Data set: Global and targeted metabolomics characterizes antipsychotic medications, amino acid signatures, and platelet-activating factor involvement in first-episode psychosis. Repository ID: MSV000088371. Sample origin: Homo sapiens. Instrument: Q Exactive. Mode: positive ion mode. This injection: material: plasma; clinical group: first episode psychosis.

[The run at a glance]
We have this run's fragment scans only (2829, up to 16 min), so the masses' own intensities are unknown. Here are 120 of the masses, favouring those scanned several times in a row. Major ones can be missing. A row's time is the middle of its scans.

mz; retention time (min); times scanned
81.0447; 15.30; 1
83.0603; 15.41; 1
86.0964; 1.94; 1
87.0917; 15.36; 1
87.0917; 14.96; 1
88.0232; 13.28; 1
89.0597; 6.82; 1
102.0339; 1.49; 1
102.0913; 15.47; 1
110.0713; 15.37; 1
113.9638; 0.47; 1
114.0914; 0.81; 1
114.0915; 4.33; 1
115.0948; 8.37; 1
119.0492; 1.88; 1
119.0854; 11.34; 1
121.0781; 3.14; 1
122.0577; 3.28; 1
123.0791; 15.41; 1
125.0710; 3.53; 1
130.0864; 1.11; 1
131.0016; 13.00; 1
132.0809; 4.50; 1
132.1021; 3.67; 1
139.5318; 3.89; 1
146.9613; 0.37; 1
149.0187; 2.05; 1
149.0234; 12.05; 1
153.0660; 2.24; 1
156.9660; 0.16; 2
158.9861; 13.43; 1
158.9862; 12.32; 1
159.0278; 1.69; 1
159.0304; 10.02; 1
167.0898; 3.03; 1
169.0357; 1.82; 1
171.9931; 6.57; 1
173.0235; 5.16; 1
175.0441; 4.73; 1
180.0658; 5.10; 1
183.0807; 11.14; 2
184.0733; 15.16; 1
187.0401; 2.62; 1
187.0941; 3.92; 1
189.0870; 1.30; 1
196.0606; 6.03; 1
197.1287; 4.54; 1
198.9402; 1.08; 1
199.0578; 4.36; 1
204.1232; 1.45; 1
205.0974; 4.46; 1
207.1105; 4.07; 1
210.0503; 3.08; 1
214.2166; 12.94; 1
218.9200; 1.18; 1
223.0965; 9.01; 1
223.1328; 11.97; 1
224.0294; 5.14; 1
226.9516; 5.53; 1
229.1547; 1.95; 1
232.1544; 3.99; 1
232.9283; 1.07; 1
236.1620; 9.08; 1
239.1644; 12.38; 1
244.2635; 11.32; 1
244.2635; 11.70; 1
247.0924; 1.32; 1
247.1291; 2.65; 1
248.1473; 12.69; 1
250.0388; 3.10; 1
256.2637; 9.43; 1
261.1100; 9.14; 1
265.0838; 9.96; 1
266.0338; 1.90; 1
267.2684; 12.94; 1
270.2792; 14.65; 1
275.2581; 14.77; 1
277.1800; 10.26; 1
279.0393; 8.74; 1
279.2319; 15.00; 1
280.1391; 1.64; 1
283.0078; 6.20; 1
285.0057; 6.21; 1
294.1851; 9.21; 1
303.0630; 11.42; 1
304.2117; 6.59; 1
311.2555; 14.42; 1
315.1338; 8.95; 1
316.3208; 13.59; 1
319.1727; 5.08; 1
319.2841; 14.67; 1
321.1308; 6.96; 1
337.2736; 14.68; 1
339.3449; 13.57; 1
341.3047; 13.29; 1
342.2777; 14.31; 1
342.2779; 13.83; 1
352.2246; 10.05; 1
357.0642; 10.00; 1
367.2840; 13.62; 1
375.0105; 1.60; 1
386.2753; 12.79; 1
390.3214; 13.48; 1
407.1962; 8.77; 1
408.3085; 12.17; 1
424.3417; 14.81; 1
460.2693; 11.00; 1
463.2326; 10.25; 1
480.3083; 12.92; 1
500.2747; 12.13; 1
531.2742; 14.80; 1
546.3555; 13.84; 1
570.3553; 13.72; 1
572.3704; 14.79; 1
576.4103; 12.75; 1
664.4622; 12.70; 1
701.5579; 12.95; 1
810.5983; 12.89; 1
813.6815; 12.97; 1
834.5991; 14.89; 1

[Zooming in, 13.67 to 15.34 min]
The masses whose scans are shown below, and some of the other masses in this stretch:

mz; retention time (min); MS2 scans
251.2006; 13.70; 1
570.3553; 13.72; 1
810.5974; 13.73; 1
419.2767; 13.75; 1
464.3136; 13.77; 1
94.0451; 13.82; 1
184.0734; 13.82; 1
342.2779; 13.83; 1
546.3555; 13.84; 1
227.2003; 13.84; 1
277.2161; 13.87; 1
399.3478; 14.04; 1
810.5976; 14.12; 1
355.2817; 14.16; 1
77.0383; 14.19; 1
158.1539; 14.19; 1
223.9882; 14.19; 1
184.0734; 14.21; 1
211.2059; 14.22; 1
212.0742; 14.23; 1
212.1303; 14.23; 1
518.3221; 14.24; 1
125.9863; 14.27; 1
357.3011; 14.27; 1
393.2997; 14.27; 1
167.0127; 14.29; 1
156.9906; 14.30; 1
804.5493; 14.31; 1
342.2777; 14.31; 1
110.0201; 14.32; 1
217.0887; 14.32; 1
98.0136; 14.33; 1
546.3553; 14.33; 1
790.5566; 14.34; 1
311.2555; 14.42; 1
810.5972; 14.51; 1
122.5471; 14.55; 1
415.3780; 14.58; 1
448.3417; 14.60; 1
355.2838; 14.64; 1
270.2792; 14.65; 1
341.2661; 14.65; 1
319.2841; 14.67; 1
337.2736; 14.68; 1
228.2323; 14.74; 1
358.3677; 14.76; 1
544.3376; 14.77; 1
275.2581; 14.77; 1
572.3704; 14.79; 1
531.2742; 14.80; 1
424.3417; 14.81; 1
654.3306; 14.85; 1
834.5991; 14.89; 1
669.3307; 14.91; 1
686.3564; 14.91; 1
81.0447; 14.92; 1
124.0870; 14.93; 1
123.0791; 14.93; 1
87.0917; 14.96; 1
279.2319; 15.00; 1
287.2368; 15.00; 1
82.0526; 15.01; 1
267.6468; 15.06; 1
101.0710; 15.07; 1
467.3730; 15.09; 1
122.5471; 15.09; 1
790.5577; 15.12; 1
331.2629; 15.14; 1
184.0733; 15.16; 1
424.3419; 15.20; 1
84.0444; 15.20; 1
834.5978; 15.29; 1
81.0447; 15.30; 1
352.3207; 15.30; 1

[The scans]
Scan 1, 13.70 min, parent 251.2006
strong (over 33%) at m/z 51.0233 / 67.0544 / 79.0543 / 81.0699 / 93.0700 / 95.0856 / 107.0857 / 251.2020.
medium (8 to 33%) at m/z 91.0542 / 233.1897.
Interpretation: The ion is C16H27O2+.
Fragment ions: 51.0233: C4H3+ | 67.0544: C5H7+ | 79.0543: C6H7+ | 81.0699: C6H9+ | 91.0542: C7H7+ | 93.0700: C7H9+ | 95.0856: C7H11+ | 107.0857: C8H11+ | 233.1897: C16H25O+ (H2O lost) | 251.2020: C16H27O2+ (precursor)

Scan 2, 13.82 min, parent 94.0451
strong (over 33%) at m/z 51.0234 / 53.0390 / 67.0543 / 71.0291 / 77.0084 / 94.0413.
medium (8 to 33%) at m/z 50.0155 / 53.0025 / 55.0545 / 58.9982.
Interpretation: No annotation.

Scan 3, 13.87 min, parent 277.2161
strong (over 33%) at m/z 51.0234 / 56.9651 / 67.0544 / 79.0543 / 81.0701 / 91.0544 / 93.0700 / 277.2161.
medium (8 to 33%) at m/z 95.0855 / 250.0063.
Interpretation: The ion is C18H29O2+.
Fragment ions: 51.0234: C4H3+ | 67.0544: C5H7+ | 79.0543: C6H7+ | 81.0701: C6H9+ | 91.0544: C7H7+ | 93.0700: C7H9+ | 95.0855: C7H11+ | 277.2161: C18H29O2+ (precursor)

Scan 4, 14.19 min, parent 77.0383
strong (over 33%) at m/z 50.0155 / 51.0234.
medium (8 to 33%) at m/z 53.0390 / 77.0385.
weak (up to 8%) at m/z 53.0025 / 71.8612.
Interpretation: Tentative composition C6H5+.
Fragment ions: 50.0155: C4H2+• | 51.0234: C4H3+ (C2H2 lost) | 77.0385: C6H5+ (precursor)

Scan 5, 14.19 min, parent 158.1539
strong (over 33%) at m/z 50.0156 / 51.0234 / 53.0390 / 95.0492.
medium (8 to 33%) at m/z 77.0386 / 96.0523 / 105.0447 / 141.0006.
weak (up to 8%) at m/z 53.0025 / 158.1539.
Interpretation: Not annotated.

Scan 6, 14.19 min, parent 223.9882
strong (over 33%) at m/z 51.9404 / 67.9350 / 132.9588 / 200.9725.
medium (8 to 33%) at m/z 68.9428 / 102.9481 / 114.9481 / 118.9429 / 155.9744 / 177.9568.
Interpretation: Likely inorganic or metal-containing ion.

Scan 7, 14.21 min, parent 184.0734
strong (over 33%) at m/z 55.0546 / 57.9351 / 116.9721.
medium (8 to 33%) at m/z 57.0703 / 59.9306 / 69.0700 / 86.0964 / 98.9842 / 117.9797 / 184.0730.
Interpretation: The ion is C5H15NO4P+. This scan alone may not settle the call.

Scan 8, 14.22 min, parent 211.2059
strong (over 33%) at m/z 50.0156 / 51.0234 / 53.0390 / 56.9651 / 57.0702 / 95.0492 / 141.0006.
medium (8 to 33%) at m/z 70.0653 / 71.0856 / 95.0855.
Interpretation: By mass alone: 95.0855 C7H11+, 71.0856 C5H11+, 57.0702 C4H9+, 53.0390 C4H5+.

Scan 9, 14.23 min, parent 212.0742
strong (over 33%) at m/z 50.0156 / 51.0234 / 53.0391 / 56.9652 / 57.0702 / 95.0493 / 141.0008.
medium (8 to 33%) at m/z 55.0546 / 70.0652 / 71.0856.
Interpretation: Tentative composition C10H14NO2S+.
Chance of each structure for C10H13NO2S [M+H]+: 1-(benzenesulfonyl)pyrrolidine, O=S(=O)(c1ccccc1)N1CCCC1 0.44 | other 0.56
Fragment ions: 50.0156: C4H2+• | 51.0234: C4H3+ | 53.0391: C4H5+ | 55.0546: C4H7+ | 57.0702: C4H9+ | 70.0652: C4H8N+ | 71.0856: C5H11+ | 95.0493: C6H7O+ | 141.0008: C6H5O2S+ (C4H9N lost)

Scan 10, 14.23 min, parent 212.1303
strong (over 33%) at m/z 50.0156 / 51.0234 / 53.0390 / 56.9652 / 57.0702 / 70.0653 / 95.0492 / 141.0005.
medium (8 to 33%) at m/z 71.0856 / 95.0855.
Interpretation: By mass alone: 70.0653 C4H8N+, 57.0702 C4H9+, 53.0390 C4H5+, 51.0234 C4H3+. Commonly read as 70.0653 (proline immonium), though other structures fit.

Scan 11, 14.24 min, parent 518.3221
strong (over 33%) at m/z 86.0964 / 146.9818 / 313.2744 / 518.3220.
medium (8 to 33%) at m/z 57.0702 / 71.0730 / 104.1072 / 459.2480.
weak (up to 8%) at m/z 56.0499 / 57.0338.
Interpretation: Likely the lipid LPC 16:0 (C24H50NO7P, [M+Na]+).
Fragment ions: 56.0499: C3H6N+ | 57.0338: C3H5O+ | 57.0702: C4H9+ | 86.0964: C5H12N+ | 104.1072: C5H14NO+ | 146.9818: C2H5NaO4P+ | 313.2744: C19H37O3+ | 459.2480: C21H41NaO7P+ (C3H9N lost) | 518.3220: C24H50NNaO7P+ (precursor)

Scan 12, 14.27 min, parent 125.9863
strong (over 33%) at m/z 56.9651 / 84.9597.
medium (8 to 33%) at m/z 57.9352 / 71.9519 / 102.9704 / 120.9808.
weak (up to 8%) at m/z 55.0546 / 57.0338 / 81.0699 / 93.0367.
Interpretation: Likely inorganic or metal-containing ion.

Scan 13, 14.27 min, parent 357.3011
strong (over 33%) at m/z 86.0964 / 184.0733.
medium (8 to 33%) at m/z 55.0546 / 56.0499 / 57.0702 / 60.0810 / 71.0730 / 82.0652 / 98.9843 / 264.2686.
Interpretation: By mass alone: 86.0964 C5H12N+, 82.0652 C5H8N+, 60.0810 C3H10N+, 57.0702 C4H9+, 56.0499 C3H6N+, 55.0546 C4H7+.

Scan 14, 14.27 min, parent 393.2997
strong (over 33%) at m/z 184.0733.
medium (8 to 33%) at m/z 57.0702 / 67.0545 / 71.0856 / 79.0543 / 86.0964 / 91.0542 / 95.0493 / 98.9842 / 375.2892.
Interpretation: Losses from the precursor: H2O to 375.2892. By mass alone: 95.0493 C6H7O+, 91.0542 C7H7+, 86.0964 C5H12N+, 79.0543 C6H7+, 71.0856 C5H11+, 67.0545 C5H7+, 57.0702 C4H9+. Commonly read as 91.0542 (benzyl or tropylium), though other structures fit.

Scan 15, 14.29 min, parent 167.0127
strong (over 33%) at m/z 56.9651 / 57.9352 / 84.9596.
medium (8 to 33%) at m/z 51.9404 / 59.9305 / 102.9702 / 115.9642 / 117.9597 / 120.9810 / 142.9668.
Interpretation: Likely inorganic or metal-containing ion.

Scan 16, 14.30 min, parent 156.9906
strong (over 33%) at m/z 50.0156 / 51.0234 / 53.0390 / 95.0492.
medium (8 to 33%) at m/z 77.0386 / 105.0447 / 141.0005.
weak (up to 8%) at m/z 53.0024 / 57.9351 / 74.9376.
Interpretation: Not annotated.

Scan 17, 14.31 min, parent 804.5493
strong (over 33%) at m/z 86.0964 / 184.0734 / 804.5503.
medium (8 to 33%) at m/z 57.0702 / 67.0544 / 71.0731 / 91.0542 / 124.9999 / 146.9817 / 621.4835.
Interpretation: C46H79NO8P+; most likely C46H78NO8P as [M+H]+. No structure assigned. This scan alone may not settle the call.
Fragment ions: 57.0702: C4H9+ | 67.0544: C5H7+ | 86.0964: C5H12N+ | 91.0542: C7H7+ | 124.9999: C2H6O4P+ | 184.0734: C5H15NO4P+ | 621.4835: C34H70O7P+ | 804.5503: C46H79NO8P+ (precursor)

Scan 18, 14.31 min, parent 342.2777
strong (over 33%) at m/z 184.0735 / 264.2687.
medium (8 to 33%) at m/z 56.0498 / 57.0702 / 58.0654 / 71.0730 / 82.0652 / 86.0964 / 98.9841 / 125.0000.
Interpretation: By mass alone: 86.0964 C5H12N+, 82.0652 C5H8N+, 58.0654 C3H8N+, 57.0702 C4H9+, 56.0498 C3H6N+.

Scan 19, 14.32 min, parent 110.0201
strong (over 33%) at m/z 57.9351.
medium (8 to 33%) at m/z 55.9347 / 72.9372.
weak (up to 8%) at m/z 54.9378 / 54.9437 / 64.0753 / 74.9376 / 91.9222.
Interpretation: Likely inorganic or metal-containing ion.

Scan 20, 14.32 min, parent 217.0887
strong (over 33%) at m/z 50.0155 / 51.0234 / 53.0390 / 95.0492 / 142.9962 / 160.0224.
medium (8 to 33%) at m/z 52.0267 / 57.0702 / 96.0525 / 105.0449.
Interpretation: Formula candidates: C10H17O3S+, score 0.11. By mass alone: 95.0492 C6H7O+, 57.0702 C4H9+, 53.0390 C4H5+, 51.0234 C4H3+.

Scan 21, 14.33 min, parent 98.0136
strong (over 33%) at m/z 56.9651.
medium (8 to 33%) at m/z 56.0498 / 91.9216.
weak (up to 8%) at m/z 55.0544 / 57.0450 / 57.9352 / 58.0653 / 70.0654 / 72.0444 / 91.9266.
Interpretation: Likely inorganic or metal-containing ion. This scan alone may not settle the call.

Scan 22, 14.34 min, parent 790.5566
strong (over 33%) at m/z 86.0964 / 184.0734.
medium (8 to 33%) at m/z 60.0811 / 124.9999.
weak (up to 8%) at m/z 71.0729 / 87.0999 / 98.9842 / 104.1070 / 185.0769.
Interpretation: A weak lead: PC 34:2;O2, C42H80NO10P, [M+H]+.
Fragment ions: 60.0811: C3H10N+ | 86.0964: C5H12N+ | 98.9842: H4O4P+ | 124.9999: C2H6O4P+ | 184.0734: C5H15NO4P+

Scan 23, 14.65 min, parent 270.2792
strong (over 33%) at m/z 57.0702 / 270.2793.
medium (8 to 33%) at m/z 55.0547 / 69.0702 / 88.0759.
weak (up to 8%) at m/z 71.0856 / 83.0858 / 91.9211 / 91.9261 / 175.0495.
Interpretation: C17H36NO+; most likely C17H35NO as [M+H]+. No structure assigned.
Chance of each structure for C17H35NO [M+H]+: Capsi-amide, CC(=O)NCCCCCCCCCCCCC(C)C 0.08 | Heptadecanamide, CCCCCCCCCCCCCCCCC(N)=O 0.08 | other 0.84
Fragment ions: 55.0547: C4H7+ | 57.0702: C4H9+ | 69.0702: C5H9+ | 71.0856: C5H11+ | 83.0858: C6H11+ | 88.0759: C4H10NO+ | 270.2793: C17H36NO+ (precursor)

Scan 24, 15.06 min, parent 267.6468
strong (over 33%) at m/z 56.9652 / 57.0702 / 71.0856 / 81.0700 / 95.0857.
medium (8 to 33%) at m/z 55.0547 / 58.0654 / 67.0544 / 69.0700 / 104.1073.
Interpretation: By mass alone: 67.0544 C5H7+, 58.0654 C3H8N+, 57.0702 C4H9+, 55.0547 C4H7+.

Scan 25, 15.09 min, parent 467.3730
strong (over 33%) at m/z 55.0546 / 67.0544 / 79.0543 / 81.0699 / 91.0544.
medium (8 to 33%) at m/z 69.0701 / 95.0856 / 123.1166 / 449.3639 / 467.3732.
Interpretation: The ion is C28H51O5+.
Fragment ions: 55.0546: C4H7+ | 67.0544: C5H7+ | 69.0701: C5H9+ | 79.0543: C6H7+ | 81.0699: C6H9+ | 91.0544: C7H7+ | 95.0856: C7H11+ | 123.1166: C9H15+ | 449.3639: C28H49O4+ (H2O lost) | 467.3732: C28H51O5+ (precursor)

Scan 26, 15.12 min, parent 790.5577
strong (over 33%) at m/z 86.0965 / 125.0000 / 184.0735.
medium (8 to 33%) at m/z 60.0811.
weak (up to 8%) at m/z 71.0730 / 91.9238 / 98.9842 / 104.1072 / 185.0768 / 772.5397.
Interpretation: A weak lead: PC 34:2;O2, C42H80NO10P, [M+H]+.
Fragment ions: 60.0811: C3H10N+ | 86.0965: C5H12N+ | 98.9842: H4O4P+ | 104.1072: C5H14NO+ | 125.0000: C2H6O4P+ | 184.0735: C5H15NO4P+

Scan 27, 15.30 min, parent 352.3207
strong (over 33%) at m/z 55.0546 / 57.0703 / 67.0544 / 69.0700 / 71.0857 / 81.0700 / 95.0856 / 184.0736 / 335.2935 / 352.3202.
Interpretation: Best formula C22H41NO2 as [M+H]+; not identified further.
Fragment ions: 55.0546: C4H7+ | 57.0703: C4H9+ | 67.0544: C5H7+ | 69.0700: C5H9+ | 71.0857: C5H11+ | 81.0700: C6H9+ | 95.0856: C7H11+ | 335.2935: C22H39O2+ (NH3 lost) | 352.3202: C22H42NO2+ (precursor)

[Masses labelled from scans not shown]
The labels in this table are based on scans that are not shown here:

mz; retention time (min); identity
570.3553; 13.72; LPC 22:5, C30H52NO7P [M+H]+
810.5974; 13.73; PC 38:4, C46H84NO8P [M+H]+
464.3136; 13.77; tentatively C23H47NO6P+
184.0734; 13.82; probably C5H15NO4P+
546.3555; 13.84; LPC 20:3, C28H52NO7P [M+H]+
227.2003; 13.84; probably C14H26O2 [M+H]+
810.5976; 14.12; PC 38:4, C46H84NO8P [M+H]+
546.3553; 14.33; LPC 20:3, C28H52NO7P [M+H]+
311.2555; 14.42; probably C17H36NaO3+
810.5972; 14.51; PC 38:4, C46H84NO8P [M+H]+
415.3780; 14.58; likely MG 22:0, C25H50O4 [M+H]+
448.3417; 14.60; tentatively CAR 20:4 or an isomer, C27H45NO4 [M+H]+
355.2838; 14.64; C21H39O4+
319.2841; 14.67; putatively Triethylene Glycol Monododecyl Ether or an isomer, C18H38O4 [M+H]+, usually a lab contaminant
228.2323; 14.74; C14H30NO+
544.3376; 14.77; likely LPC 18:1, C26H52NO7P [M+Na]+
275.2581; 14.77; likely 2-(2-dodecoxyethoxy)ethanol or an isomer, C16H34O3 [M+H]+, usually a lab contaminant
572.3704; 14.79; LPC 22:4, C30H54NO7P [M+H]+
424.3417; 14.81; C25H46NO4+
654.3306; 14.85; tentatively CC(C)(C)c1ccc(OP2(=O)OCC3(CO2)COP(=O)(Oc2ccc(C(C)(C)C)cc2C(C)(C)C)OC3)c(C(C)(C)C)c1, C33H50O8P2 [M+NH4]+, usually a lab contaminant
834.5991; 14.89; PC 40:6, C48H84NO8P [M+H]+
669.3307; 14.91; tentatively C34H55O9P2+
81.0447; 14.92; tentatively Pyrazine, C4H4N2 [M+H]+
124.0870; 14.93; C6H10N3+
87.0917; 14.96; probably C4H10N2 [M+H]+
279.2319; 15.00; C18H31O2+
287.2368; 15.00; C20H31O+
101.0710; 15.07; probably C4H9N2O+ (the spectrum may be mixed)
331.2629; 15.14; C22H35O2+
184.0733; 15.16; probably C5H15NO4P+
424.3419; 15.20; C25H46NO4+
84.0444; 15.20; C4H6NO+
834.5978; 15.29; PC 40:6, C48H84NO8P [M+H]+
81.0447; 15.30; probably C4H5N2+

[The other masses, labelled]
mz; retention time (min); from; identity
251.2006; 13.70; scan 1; C16H27O2+
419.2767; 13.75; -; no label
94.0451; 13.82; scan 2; no label
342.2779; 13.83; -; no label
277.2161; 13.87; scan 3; C18H29O2+
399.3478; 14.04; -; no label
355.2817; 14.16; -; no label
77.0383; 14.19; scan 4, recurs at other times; tentatively C6H5+ (perhaps background, or a peak's tail)
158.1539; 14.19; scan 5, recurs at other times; no label (perhaps background, or a peak's tail)
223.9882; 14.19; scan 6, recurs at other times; probably an inorganic or metal-containing ion (perhaps background, or a peak's tail)
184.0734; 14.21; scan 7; probably C5H15NO4P+
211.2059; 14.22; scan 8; no label
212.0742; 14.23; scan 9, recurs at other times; tentatively C10H14NO2S+ (perhaps background, or a peak's tail)
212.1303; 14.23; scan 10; no label
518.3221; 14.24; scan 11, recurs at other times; likely LPC 16:0, C24H50NO7P [M+Na]+ (perhaps background, or a peak's tail)
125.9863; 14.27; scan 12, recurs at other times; probably an inorganic or metal-containing ion (perhaps background, or a peak's tail)
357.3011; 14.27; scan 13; no label
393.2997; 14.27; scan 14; no label
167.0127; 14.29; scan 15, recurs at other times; probably an inorganic or metal-containing ion (perhaps background, or a peak's tail)
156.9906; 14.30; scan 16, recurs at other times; no label (perhaps background, or a peak's tail)
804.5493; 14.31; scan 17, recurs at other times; probably C46H78NO8P [M+H]+ (perhaps background, or a peak's tail)
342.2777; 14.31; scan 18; no label
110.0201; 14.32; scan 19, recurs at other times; probably an inorganic or metal-containing ion (perhaps background, or a peak's tail)
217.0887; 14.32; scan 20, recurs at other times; no label (perhaps background, or a peak's tail)
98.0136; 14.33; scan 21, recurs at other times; probably an inorganic or metal-containing ion (perhaps background, or a peak's tail)
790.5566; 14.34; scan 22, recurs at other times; tentatively PC 34:2;O2, C42H80NO10P [M+H]+ (perhaps background, or a peak's tail)
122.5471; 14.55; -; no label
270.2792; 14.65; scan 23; probably C17H35NO [M+H]+
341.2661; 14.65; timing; probably [M+Na]+ of the molecule that gives 319.2841 (putatively Triethylene Glycol Monododecyl Ether or an isomer), usually a lab contaminant
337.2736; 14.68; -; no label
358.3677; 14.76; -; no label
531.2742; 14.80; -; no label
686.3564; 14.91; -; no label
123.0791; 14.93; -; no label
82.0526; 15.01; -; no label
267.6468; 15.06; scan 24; no label
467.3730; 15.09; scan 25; C28H51O5+
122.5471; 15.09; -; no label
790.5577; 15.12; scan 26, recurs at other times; tentatively PC 34:2;O2, C42H80NO10P [M+H]+ (perhaps background, or a peak's tail)
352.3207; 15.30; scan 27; probably C22H41NO2 [M+H]+

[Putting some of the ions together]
- At 14.67 min, 2 masses probably come from one molecule, putatively Triethylene Glycol Monododecyl Ether or an isomer (C18H38O4), usually a lab contaminant: 319.2841 [M+H]+ and 341.2661 [M+Na]+.